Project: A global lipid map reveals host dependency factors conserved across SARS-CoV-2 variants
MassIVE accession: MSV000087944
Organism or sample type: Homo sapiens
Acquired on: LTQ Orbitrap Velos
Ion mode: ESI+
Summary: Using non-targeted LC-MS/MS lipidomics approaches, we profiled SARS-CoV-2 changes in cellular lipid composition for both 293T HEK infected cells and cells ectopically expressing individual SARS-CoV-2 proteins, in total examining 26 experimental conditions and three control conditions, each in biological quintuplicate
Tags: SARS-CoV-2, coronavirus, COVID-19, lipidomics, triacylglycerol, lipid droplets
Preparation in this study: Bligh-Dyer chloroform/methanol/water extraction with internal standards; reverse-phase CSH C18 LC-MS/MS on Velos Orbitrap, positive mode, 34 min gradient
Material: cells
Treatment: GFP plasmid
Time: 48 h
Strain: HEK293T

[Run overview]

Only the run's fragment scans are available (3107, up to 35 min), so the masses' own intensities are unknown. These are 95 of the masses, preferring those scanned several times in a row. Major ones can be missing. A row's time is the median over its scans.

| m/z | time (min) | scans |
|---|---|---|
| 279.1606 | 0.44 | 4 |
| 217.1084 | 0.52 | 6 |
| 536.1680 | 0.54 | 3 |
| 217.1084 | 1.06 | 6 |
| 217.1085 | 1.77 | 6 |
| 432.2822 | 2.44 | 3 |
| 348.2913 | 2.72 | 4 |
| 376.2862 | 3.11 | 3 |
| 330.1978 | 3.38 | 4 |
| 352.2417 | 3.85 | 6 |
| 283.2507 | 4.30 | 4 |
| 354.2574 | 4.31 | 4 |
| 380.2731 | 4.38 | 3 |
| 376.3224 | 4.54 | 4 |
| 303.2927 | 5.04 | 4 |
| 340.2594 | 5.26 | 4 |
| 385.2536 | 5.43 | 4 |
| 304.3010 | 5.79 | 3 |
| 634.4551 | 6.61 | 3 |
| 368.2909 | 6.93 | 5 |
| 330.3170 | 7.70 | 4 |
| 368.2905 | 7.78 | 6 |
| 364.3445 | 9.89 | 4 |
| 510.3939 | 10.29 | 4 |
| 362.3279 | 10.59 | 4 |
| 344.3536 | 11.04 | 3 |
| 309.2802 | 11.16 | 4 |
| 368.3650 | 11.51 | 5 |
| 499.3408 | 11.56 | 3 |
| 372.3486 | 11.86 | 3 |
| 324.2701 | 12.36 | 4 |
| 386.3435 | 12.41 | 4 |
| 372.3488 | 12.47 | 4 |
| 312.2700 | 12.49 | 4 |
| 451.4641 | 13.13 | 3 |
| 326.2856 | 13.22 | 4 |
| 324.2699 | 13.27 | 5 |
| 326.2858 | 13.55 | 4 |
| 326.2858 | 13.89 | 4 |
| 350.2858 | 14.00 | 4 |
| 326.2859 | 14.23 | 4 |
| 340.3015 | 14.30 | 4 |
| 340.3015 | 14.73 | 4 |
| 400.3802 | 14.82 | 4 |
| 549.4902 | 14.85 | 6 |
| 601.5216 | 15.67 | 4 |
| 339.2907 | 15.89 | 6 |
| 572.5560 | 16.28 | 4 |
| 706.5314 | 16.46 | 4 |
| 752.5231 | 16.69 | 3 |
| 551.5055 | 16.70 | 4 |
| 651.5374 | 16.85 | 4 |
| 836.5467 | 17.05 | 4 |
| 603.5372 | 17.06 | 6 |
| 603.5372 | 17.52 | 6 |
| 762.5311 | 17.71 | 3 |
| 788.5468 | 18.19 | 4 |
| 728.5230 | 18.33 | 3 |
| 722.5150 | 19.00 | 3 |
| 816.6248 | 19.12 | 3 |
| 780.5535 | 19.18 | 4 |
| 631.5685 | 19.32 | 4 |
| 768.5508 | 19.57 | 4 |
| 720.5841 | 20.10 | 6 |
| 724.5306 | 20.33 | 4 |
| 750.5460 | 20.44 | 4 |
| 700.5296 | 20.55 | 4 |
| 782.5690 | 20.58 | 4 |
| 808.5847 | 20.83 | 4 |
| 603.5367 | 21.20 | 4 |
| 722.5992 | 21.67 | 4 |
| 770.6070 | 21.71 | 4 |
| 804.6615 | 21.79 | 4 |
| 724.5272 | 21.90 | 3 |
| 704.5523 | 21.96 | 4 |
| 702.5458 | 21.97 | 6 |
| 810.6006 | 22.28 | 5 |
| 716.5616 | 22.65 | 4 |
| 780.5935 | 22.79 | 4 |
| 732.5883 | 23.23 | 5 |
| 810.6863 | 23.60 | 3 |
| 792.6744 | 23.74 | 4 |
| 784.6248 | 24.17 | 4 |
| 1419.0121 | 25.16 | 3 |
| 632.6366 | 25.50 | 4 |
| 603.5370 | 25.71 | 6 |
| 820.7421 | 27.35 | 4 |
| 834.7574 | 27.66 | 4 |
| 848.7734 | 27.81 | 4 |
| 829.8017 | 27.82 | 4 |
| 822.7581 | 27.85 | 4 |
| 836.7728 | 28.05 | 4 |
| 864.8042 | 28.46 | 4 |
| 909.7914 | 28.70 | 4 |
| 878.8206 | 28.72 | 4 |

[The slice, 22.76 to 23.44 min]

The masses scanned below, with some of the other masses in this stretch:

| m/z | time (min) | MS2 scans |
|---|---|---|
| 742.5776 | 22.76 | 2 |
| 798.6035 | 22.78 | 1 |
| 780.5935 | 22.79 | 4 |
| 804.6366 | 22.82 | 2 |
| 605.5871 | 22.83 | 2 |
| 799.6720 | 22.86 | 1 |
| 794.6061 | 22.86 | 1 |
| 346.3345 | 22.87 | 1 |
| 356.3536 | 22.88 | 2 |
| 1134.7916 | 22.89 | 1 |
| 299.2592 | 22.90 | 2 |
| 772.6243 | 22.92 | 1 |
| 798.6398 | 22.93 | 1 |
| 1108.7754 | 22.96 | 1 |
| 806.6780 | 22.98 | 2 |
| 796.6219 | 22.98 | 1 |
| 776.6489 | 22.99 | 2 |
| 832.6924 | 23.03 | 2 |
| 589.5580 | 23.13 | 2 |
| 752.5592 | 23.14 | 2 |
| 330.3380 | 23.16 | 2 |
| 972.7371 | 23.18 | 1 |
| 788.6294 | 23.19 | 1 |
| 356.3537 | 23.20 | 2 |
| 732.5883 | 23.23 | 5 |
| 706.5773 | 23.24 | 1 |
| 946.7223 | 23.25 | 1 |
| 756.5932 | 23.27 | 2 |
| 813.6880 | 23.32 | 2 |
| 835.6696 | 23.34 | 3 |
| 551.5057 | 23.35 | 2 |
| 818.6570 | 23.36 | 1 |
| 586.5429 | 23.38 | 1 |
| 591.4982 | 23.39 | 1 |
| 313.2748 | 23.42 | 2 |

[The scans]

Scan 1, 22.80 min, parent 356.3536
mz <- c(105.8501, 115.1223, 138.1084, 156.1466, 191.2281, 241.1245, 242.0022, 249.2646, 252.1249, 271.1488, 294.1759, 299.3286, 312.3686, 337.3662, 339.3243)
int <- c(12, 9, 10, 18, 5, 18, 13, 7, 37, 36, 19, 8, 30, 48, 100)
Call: Composition C22H46NO2+; not identified further.

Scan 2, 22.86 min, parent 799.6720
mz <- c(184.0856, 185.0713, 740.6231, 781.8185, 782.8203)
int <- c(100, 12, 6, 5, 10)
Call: Likely formula C46H91N2O6P ([M+H]+, ion C46H92N2O6P+). A better scan would help confirm this. Estimated probability 0.87.
Annotated peaks:
- 185.0713 = C11H9N2O+
- 184.0856 = C8H12N2O3+•

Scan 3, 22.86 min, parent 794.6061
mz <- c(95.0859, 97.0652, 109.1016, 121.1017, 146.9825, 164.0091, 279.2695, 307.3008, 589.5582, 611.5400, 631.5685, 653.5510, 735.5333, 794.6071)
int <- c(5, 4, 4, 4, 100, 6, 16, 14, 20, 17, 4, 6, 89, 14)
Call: Tentatively the lipid PC O-36:2 (C44H86NO7P, [M+Na]+). Estimated probability 0.64.
Annotated peaks:
- 794.6071 = C44H86NNaO7P+ (precursor)
- 735.5333 = C41H77NaO7P+ (C3H9N lost)
- 611.5400 = C39H72NaO3+ (C5H14NO4P lost)
- 589.5582 = C39H73O3+
- 307.3008 = C21H39O+
- 279.2695 = C19H35O+
- 164.0091 = C2H8NNaO4P+
- 146.9825 = C2H5NaO4P+
- 121.1017 = C9H13+
- 109.1016 = C8H13+
- 97.0652 = C6H9O+
- 95.0859 = C7H11+

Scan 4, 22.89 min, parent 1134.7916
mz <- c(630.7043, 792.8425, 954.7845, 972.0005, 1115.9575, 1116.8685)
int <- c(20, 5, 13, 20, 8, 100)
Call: Best ion formula, uncertain: C60H112NO18+. A better scan would help confirm this. Some main peaks are unassigned, so the spectrum may be mixed.

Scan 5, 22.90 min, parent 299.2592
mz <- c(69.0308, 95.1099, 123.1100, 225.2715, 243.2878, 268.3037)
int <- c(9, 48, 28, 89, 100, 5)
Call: Composition C18H35O3+; not identified further. A better scan would help confirm this. Some main peaks are unassigned, so the spectrum may be mixed.

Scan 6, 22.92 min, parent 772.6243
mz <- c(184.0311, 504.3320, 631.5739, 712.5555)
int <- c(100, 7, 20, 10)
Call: Comes out with scan 3, and together they fit one molecule, C44H86NO7P, as [M+Na]+ there and [M+H]+ here. So this ion is probably C44H87NO7P+.

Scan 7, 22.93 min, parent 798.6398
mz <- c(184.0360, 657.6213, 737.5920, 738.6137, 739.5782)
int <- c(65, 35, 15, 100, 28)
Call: Composition C46H89NO7P+; not identified further. A better scan would help confirm this.

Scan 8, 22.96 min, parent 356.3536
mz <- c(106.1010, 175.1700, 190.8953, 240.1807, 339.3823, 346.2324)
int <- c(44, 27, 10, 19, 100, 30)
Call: Composition C22H46NO2+; not identified further. Some main peaks are unassigned, so the spectrum may be mixed.

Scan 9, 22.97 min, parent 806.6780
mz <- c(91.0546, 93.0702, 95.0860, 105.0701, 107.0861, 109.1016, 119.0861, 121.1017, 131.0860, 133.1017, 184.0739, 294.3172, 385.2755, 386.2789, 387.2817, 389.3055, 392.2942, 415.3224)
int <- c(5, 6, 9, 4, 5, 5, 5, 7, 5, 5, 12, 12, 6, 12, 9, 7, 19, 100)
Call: Low-mass fragments fit 121.1017 C9H13+, 119.0861 C9H11+, 107.0861 C8H11+, 95.0860 C7H11+, 93.0702 C7H9+, 91.0546 C7H7+.

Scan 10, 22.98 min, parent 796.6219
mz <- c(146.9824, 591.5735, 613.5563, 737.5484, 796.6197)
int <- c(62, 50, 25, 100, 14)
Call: Best ion formula, uncertain: C44H88NNaO7P+. Estimated probability 0.80. Class: Glycerophospholipids.
Annotated peaks:
- 796.6197 = C44H88NNaO7P+ (precursor)
- 737.5484 = C41H79NaO7P+ (C3H9N lost)
- 591.5735 = C39H75O3+
- 146.9824 = C2H5NaO4P+

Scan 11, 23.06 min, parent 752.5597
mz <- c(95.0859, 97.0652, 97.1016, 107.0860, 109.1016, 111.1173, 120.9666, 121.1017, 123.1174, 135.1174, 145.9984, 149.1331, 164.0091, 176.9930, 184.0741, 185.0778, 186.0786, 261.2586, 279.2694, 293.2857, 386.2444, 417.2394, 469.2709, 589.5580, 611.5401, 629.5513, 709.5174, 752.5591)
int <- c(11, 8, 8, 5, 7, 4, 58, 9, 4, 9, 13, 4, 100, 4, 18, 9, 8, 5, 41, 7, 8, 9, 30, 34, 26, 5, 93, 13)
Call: Best ion formula, uncertain: C41H80NNaO7P+. Estimated probability 0.87. Class: Glycerophospholipids. A better scan would help confirm this.
Annotated peaks:
- 752.5591 = C41H80NNaO7P+ (precursor)
- 709.5174 = C39H75NaO7P+ (C2H5N lost)
- 629.5513 = C39H74NaO4+ (C2H6NO3P lost)
- 611.5401 = C39H72NaO3+ (C2H8NO4P lost)
- 589.5580 = C39H73O3+ (C2H7NNaO4P lost)
- 469.2709 = C23H43NaO6P+
- 417.2394 = C19H39NaO6P+
- 386.2444 = C18H38NNaO4P+
- 293.2857 = C20H37O+
- 279.2694 = C19H35O+
- 261.2586 = C19H33+
- 176.9930 = C3H7NaO5P+
- 164.0091 = C2H8NNaO4P+
- 149.1331 = C11H17+
- 145.9984 = C2H6NNaO3P+
- 135.1174 = C10H15+
- 123.1174 = C9H15+
- 121.1017 = C9H13+
- 111.1173 = C8H15+
- 109.1016 = C8H13+
- 107.0860 = C8H11+
- 97.1016 = C7H13+
- 97.0652 = C6H9O+
- 95.0859 = C7H11+

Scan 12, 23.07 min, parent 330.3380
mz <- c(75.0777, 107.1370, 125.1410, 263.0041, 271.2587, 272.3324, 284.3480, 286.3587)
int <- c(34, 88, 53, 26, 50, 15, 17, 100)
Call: Best ion formula, uncertain: C20H44NO2+. Some main peaks are unassigned, so the spectrum may be mixed.

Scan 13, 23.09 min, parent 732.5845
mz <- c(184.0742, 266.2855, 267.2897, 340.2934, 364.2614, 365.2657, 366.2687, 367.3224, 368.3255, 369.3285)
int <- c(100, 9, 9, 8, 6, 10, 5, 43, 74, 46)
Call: Best ion formula, uncertain: C41H81NO7P+. What was isolated is the M+2 isotope of that ion. Estimated probability 0.69.

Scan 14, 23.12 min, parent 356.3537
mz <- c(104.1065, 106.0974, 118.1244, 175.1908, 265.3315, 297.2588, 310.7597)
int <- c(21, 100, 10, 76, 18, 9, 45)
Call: Likely formula C22H45NO2 ([M+H]+, ion C22H46NO2+). Some main peaks are unassigned, so the spectrum may be mixed.

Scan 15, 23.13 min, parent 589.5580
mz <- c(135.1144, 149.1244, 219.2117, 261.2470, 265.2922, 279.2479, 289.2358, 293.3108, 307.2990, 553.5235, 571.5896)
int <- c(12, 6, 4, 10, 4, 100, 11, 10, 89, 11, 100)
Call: Best ion formula, uncertain: C39H73O3+. A better scan would help confirm this. Some main peaks are unassigned, so the spectrum may be mixed.

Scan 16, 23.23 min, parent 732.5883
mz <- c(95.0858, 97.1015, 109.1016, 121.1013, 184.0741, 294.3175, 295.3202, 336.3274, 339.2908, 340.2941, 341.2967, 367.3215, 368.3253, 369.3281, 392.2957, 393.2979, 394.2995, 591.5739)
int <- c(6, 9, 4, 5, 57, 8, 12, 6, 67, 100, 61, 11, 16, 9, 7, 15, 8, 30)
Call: Low-mass fragments fit 121.1013 C9H13+, 97.1015 C7H13+, 95.0858 C7H11+.

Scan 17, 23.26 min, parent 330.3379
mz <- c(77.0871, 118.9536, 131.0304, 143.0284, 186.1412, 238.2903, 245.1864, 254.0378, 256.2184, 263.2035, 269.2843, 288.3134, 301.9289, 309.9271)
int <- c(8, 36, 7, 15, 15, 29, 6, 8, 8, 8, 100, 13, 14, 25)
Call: Composition C20H44NO2+; not identified further. Some main peaks are unassigned, so the spectrum may be mixed.

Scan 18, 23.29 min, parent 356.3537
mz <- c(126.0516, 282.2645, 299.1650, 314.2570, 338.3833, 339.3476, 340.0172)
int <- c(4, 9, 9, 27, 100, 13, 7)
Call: Composition C22H46NO2+; not identified further. Some main peaks are unassigned, so the spectrum may be mixed.

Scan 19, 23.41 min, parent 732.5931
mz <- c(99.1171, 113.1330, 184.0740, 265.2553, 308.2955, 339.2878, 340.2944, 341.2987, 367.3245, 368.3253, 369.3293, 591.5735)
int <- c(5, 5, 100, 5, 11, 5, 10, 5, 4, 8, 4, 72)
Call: Best ion formula, uncertain: C41H83NO7P+. Estimated probability 0.81. Class: Glycerophospholipids.
Annotated peaks:
- 591.5735 = C39H75O3+ (C2H8NO4P lost)
- 308.2955 = C20H38NO+
- 184.0740 = C5H15NO4P+
- 113.1330 = C8H17+
- 99.1171 = C7H15+

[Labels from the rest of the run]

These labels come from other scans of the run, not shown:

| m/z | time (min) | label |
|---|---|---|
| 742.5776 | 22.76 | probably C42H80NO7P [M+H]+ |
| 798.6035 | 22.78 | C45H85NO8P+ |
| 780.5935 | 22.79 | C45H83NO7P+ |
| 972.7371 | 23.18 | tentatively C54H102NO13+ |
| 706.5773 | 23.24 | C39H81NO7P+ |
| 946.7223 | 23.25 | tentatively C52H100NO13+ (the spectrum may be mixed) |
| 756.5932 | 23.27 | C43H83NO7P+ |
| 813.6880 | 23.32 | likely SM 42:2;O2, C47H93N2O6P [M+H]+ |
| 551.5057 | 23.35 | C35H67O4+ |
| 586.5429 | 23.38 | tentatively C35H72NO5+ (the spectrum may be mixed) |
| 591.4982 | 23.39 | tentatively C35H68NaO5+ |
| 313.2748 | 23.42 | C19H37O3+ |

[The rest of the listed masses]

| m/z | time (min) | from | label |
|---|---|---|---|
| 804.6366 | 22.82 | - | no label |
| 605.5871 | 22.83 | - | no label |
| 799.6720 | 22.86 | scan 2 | probably C46H91N2O6P [M+H]+ |
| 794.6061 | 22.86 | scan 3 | tentatively PC O-36:2, C44H86NO7P [M+Na]+ |
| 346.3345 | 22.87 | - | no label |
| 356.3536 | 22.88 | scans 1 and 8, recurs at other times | probably C22H46NO2+ (perhaps background, or a peak's tail) |
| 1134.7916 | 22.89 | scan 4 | tentatively C60H112NO18+ (the spectrum may be mixed) |
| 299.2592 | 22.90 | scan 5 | probably C18H35O3+ (the spectrum may be mixed) |
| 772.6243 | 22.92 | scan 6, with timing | probably [M+H]+ of the molecule that gives 794.6061 (tentatively PC O-36:2) |
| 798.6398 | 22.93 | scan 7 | probably C46H89NO7P+ |
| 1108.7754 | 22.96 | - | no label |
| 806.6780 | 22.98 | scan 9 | no label |
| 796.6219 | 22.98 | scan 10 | tentatively C44H88NNaO7P+ |
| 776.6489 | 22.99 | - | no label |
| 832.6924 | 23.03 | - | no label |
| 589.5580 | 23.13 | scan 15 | tentatively C39H73O3+ (the spectrum may be mixed) |
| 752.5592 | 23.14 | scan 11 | tentatively C41H80NNaO7P+ |
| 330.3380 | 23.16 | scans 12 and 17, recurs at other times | tentatively C20H44NO2+ (the spectrum may be mixed) (perhaps background, or a peak's tail) |
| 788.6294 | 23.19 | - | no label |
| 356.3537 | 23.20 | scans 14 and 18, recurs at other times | probably C22H45NO2 [M+H]+ (the spectrum may be mixed) (perhaps background, or a peak's tail) |
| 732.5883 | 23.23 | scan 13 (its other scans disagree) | perhaps an isotope peak of C41H81NO7P+ |
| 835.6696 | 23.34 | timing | probably [M+Na]+ of the molecule that gives 813.6880 (likely SM 42:2;O2) |
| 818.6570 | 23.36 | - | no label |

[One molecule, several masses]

- At 22.86 min, 2 masses probably come from one molecule, tentatively PC O-36:2 (C44H86NO7P): 794.6061 [M+Na]+ and 772.6243 [M+H]+.
- At 23.32 min, 2 masses probably come from one molecule, likely SM 42:2;O2 (C47H93N2O6P): 813.6880 [M+H]+ and 835.6696 [M+Na]+.